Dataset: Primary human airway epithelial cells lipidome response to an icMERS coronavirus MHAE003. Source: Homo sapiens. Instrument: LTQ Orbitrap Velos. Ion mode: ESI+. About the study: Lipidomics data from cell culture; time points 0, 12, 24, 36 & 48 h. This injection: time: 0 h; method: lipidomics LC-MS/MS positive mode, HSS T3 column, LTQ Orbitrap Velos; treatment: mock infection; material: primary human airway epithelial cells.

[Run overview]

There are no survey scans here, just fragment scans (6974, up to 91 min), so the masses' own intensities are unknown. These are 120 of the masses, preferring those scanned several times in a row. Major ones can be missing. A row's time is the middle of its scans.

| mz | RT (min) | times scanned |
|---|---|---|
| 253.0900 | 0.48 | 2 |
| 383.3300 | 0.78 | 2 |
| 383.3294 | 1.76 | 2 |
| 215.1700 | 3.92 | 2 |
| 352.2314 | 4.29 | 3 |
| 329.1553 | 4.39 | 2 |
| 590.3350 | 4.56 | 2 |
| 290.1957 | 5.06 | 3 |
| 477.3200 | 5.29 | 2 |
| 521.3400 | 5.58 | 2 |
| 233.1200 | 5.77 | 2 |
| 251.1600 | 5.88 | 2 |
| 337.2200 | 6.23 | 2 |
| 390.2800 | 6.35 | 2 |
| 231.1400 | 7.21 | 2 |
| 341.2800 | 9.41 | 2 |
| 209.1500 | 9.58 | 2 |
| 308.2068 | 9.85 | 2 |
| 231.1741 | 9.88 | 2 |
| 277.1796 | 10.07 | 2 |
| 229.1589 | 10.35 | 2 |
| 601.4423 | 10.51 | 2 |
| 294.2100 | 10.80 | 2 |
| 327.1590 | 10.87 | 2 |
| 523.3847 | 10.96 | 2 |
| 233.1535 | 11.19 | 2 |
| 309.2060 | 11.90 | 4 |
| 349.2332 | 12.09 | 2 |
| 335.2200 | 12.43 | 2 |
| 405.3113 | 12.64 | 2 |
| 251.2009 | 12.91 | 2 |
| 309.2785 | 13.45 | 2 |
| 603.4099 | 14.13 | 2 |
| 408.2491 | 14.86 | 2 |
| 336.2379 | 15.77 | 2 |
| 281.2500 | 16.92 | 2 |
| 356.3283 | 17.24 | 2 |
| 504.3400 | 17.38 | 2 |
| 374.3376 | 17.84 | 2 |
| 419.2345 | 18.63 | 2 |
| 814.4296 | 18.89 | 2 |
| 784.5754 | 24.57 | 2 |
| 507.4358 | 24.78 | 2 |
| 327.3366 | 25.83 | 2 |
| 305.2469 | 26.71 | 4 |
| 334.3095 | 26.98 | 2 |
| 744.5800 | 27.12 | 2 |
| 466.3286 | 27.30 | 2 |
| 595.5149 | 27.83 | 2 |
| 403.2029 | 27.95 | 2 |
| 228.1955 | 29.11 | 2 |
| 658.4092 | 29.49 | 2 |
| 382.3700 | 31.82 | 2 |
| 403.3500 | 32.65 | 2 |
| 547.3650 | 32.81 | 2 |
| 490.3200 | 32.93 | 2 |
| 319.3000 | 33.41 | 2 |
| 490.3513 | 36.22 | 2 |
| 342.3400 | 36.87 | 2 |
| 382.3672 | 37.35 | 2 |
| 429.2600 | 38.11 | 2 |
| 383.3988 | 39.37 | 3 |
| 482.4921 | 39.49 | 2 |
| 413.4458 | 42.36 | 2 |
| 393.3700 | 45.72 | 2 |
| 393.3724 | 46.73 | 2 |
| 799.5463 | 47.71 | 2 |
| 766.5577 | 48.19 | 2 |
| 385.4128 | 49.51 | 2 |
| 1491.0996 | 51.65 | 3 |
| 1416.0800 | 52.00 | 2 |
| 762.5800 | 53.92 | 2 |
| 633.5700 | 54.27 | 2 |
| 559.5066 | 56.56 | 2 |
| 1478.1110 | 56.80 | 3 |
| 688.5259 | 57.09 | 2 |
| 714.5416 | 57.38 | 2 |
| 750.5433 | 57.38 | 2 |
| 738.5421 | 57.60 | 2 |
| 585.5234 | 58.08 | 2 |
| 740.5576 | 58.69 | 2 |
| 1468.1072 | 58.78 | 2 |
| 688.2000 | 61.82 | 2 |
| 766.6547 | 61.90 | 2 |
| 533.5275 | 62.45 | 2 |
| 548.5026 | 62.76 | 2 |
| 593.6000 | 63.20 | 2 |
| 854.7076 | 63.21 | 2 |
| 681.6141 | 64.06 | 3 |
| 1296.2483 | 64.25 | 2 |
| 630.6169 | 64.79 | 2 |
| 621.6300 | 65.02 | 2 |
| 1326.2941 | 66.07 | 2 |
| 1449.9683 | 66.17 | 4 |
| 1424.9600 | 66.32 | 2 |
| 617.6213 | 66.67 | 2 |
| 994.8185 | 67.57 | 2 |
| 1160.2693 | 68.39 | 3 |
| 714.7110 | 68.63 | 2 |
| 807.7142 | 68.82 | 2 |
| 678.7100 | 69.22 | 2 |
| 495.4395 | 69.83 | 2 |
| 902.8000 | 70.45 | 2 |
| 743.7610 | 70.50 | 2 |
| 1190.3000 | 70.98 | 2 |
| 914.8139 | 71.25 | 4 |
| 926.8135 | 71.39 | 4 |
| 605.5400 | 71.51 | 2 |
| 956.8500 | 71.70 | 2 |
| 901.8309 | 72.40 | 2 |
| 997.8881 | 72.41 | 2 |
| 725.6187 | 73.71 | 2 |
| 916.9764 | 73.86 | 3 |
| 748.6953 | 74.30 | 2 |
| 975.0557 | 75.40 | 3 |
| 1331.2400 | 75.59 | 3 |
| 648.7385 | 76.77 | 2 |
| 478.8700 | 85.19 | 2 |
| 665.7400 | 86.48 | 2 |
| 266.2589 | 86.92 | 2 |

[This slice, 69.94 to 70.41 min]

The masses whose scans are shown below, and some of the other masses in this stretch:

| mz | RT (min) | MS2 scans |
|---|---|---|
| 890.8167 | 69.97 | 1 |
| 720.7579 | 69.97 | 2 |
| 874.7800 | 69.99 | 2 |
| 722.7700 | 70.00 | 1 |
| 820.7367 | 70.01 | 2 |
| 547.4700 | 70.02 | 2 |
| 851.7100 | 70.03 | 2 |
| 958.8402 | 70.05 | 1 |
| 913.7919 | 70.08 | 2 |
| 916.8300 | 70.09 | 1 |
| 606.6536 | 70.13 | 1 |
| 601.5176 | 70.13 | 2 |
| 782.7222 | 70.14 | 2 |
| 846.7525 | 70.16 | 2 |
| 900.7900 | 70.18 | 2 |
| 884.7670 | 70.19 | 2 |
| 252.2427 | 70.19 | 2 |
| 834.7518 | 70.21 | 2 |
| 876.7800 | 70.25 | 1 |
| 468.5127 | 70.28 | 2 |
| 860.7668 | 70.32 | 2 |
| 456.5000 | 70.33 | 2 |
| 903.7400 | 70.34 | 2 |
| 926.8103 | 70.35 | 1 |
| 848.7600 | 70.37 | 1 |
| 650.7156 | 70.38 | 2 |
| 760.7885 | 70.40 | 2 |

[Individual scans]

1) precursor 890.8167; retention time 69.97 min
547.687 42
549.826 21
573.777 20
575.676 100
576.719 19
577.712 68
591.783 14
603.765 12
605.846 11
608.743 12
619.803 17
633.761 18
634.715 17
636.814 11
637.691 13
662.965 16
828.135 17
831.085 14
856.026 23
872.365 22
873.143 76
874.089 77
Tentative composition C56H108NO6+.

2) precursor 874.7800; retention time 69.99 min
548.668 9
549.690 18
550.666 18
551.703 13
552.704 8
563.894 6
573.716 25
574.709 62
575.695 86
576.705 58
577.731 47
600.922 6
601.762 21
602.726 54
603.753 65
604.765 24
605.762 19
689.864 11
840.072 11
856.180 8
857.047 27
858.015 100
Ion formula C55H104NO6+; adduct and structure open. This scan alone may not settle the call.

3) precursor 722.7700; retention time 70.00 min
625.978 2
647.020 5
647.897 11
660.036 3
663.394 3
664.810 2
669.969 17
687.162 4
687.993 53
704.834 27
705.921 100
Tentative composition C48H100NO2+. This scan alone may not settle the call. Much of the strong signal is not assigned to this ion.

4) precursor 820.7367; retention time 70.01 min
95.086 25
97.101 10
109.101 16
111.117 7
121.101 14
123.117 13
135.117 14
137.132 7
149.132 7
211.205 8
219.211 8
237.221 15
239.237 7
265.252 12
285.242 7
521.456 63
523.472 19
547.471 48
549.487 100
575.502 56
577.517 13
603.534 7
triacylglycerol; TG 48:2; C51H94O6; [M+NH4]+.
Peak assignments:
  95.086 C7H11+
  97.101 C7H13+
  109.101 C8H13+
  111.117 C8H15+
  121.101 C9H13+
  123.117 C9H15+
  135.117 C10H15+
  137.132 C10H17+
  149.132 C11H17+
  211.205 C14H27O+
  219.211 C16H27+
  237.221 C16H29O+
  239.237 C16H31O+
  265.252 C18H33O+
  285.242 C17H33O3+
  521.456 C33H61O4+
  523.472 C33H63O4+
  547.471 C35H63O4+
  549.487 C35H65O4+
  575.502 C37H67O4+
  577.517 C37H69O4+
  603.534 C39H71O4+

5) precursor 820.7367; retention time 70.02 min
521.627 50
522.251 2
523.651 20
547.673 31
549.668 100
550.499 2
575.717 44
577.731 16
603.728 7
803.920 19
Ion formula C51H98NO6+; adduct and structure open. This scan alone may not settle the call.

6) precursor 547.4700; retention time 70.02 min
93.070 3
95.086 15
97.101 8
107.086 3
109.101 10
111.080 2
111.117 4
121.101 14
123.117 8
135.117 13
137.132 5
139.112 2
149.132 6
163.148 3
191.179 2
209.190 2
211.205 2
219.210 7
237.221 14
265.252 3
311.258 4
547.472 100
Ion formula C35H63O4+; adduct and structure open.
Peak assignments:
  93.070 C7H9+
  95.086 C7H11+
  97.101 C7H13+
  107.086 C8H11+
  109.101 C8H13+
  111.080 C7H11O+
  111.117 C8H15+
  121.101 C9H13+
  123.117 C9H15+
  135.117 C10H15+
  137.132 C10H17+
  139.112 C9H15O+
  149.132 C11H17+
  163.148 C12H19+
  191.179 C14H23+
  209.190 C14H25O+
  211.205 C14H27O+
  219.210 C16H27+
  237.221 C16H29O+
  265.252 C18H33O+
  311.258 C19H35O3+
  547.472 precursor

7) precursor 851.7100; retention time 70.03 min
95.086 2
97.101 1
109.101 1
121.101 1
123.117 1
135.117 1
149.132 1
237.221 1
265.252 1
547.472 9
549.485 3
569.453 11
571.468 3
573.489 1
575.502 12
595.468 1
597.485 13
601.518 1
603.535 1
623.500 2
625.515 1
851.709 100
C53H96NaO6+; most likely C53H96O6 as [M+Na]+. No structure assigned.
Peak assignments:
  95.086 C7H11+
  97.101 C7H13+
  109.101 C8H13+
  121.101 C9H13+
  123.117 C9H15+
  135.117 C10H15+
  149.132 C11H17+
  237.221 C16H29O+
  265.252 C18H33O+
  595.468 C37H64NaO4+
  623.500 C39H68NaO4+
  851.709 precursor

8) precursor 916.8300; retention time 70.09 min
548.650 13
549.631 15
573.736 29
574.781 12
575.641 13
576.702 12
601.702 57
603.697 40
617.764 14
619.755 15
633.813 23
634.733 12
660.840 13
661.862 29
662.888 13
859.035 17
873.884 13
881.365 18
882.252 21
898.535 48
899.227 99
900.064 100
Tentative composition C58H110NO6+.

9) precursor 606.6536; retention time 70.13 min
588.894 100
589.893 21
Reads as inorganic or metal-containing ion.

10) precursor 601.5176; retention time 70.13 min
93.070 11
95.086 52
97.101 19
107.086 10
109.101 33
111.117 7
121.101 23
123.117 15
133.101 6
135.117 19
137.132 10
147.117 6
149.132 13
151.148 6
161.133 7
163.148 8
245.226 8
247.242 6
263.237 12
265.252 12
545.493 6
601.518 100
C39H69O4+; most likely C39H70O5 as [M+H-H2O]+. No structure assigned.
Peak assignments:
  93.070 C7H9+
  95.086 C7H11+
  97.101 C7H13+
  107.086 C8H11+
  109.101 C8H13+
  111.117 C8H15+
  121.101 C9H13+
  123.117 C9H15+
  133.101 C10H13+
  135.117 C10H15+
  137.132 C10H17+
  147.117 C11H15+
  149.132 C11H17+
  151.148 C11H19+
  161.133 C12H17+
  163.148 C12H19+
  245.226 C18H29+
  247.242 C18H31+
  263.237 C18H31O+
  265.252 C18H33O+
  545.493 C36H65O3+ (C3H4O lost)
  601.518 precursor

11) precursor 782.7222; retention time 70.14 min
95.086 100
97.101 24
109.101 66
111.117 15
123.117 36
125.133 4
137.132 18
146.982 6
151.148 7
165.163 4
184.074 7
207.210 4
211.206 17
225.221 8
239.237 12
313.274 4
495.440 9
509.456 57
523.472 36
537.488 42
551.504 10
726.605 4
Level 3: TG 45:0 | C48H92O6 | [M+NH4]+.
Peak assignments:
  95.086 C7H11+
  97.101 C7H13+
  109.101 C8H13+
  111.117 C8H15+
  123.117 C9H15+
  125.133 C9H17+
  137.132 C10H17+
  151.148 C11H19+
  207.210 C15H27+
  211.206 C14H27O+
  225.221 C15H29O+
  239.237 C16H31O+
  495.440 C31H59O4+
  509.456 C32H61O4+
  523.472 C33H63O4+
  537.488 C34H65O4+
  551.504 C35H67O4+

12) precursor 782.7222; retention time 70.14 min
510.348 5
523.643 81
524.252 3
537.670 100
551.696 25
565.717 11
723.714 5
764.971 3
Ion formula C48H96NO6+; adduct and structure open. This scan alone may not settle the call.

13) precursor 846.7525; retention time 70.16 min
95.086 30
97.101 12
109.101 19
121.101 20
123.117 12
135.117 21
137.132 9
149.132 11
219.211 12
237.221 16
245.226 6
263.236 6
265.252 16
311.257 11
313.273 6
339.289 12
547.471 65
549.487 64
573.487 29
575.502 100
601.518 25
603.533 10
triacylglycerol; TG 50:3; C53H96O6; [M+NH4]+.
Peak assignments:
  95.086 C7H11+
  97.101 C7H13+
  109.101 C8H13+
  121.101 C9H13+
  123.117 C9H15+
  135.117 C10H15+
  137.132 C10H17+
  149.132 C11H17+
  219.211 C16H27+
  237.221 C16H29O+
  245.226 C18H29+
  263.236 C18H31O+
  265.252 C18H33O+
  311.257 C19H35O3+
  313.273 C19H37O3+
  339.289 C21H39O3+
  547.471 C35H63O4+
  549.487 C35H65O4+
  573.487 C37H65O4+
  575.502 C37H67O4+
  601.518 C39H69O4+
  603.533 C39H71O4+

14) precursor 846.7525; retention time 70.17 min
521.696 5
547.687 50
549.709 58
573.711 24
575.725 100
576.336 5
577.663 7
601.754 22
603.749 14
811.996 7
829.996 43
Ion formula C53H100NO6+; adduct and structure open. This scan alone may not settle the call.

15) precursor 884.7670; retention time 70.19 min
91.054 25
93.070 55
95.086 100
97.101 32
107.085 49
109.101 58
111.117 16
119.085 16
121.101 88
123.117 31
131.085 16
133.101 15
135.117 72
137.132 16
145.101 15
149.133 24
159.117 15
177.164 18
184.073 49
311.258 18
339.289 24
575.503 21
Lipid: TG 53:5 (C56H98O6, [M+NH4]+).
Peak assignments:
  91.054 C7H7+
  93.070 C7H9+
  95.086 C7H11+
  97.101 C7H13+
  107.085 C8H11+
  109.101 C8H13+
  111.117 C8H15+
  119.085 C9H11+
  121.101 C9H13+
  123.117 C9H15+
  131.085 C10H11+
  133.101 C10H13+
  135.117 C10H15+
  137.132 C10H17+
  145.101 C11H13+
  149.133 C11H17+
  159.117 C12H15+
  177.164 C13H21+
  311.258 C19H35O3+
  339.289 C21H39O3+
  575.503 C37H67O4+

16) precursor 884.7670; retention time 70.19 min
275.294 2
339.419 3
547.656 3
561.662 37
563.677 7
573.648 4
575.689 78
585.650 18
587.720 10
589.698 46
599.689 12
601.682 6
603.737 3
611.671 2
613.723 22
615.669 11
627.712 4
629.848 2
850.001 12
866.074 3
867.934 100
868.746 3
Tentative composition C56H102NO6+.

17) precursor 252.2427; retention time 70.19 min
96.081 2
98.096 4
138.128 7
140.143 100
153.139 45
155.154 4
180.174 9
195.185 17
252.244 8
C15H30N3+; most likely C15H29N3 as [M+H]+. No structure assigned.
Peak assignments:
  98.096 C6H12N+
  138.128 C9H16N+
  140.143 C9H18N+
  153.139 C9H17N2+ (C6H13N lost)
  180.174 C12H22N+ (C3H8N2 lost)
  195.185 C12H23N2+ (C3H7N lost)
  252.244 precursor

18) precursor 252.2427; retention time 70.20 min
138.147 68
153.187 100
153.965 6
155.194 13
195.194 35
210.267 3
Ion formula C15H30N3+; adduct and structure open. This scan alone may not settle the call. Much of the strong signal is not assigned to this ion.

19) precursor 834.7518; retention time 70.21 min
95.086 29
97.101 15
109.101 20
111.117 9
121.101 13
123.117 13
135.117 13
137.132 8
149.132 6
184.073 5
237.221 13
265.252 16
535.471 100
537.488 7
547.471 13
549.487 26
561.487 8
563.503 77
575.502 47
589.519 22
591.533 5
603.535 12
Lipid: TG 49:2 (C52H96O6, [M+NH4]+).
Peak assignments:
  95.086 C7H11+
  97.101 C7H13+
  109.101 C8H13+
  111.117 C8H15+
  121.101 C9H13+
  123.117 C9H15+
  135.117 C10H15+
  137.132 C10H17+
  149.132 C11H17+
  237.221 C16H29O+
  265.252 C18H33O+
  535.471 C34H63O4+
  537.488 C34H65O4+
  547.471 C35H63O4+
  549.487 C35H65O4+
  561.487 C36H65O4+
  563.503 C36H67O4+
  575.502 C37H67O4+
  589.519 C38H69O4+
  591.533 C38H71O4+
  603.535 C39H71O4+

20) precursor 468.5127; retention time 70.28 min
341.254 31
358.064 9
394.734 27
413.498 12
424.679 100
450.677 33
Ion formula C31H66NO+; adduct and structure open. This scan alone may not settle the call.

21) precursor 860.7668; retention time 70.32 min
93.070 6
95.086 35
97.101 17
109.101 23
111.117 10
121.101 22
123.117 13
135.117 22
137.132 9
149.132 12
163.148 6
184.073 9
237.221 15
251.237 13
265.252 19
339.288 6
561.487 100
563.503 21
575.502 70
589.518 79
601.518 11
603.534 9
[M+NH4]+ of TG 51:3, C54H98O6 (rule-based lipid annotation).
Peak assignments:
  93.070 C7H9+
  95.086 C7H11+
  97.101 C7H13+
  109.101 C8H13+
  111.117 C8H15+
  121.101 C9H13+
  123.117 C9H15+
  135.117 C10H15+
  137.132 C10H17+
  149.132 C11H17+
  163.148 C12H19+
  237.221 C16H29O+
  251.237 C17H31O+
  265.252 C18H33O+
  339.288 C21H39O3+
  561.487 C36H65O4+
  563.503 C36H67O4+
  575.502 C37H67O4+
  589.518 C38H69O4+
  601.518 C39H69O4+
  603.534 C39H71O4+

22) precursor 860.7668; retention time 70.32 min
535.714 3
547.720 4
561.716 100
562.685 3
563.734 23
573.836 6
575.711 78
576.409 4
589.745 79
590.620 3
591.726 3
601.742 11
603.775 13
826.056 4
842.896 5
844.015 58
Ion formula C54H102NO6+; adduct and structure open. This scan alone may not settle the call.

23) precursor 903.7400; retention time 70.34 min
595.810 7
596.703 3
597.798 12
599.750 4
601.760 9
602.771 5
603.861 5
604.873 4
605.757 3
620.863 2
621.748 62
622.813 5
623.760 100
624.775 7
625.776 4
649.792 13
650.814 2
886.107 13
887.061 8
Ion formula C57H100NaO6+; adduct and structure open. This scan alone may not settle the call.

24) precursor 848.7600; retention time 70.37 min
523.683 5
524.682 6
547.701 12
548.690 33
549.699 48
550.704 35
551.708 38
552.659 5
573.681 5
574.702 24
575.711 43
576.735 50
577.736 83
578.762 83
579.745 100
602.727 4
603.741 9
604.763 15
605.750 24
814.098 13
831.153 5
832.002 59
Tentative composition C53H100NO6+. What was isolated is the M+2 isotope of that ion.

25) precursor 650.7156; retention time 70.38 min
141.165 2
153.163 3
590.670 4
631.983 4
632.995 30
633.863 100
Reads as inorganic or metal-containing ion.

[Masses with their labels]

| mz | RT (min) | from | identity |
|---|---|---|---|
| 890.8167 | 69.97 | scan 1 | tentatively C56H108NO6+ |
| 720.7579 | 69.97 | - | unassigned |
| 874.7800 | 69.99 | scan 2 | probably C55H104NO6+ |
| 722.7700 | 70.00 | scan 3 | tentatively C48H100NO2+ (the spectrum may be mixed) |
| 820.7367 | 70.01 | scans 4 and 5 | TG 48:2, C51H94O6 [M+NH4]+ |
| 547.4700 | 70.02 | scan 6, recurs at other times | C35H63O4+ (perhaps background, or a peak's tail) |
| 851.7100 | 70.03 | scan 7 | probably C53H96O6 [M+Na]+ |
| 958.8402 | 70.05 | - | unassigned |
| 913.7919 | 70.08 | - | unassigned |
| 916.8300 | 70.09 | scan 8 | tentatively C58H110NO6+ |
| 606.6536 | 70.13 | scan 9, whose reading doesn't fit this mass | unassigned |
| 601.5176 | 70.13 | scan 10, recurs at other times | probably C39H70O5 [M+H-H2O]+ (perhaps background, or a peak's tail) |
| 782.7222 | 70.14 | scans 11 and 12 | TG 45:0, C48H92O6 [M+NH4]+ |
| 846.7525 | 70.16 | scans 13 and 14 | TG 50:3, C53H96O6 [M+NH4]+ |
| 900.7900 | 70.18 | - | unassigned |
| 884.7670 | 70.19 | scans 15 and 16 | TG 53:5, C56H98O6 [M+NH4]+ |
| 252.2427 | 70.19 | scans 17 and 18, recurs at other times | probably C15H29N3 [M+H]+ (perhaps background, or a peak's tail) |
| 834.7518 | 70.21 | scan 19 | TG 49:2, C52H96O6 [M+NH4]+ |
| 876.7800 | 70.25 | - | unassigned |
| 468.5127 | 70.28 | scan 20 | probably C31H66NO+ |
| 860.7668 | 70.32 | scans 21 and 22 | TG 51:3, C54H98O6 [M+NH4]+ |
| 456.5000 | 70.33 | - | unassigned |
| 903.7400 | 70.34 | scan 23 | probably C57H100NaO6+ |
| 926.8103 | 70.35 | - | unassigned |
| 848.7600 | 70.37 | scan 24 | perhaps an isotope peak of C53H100NO6+ |
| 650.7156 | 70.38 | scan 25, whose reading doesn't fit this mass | unassigned |
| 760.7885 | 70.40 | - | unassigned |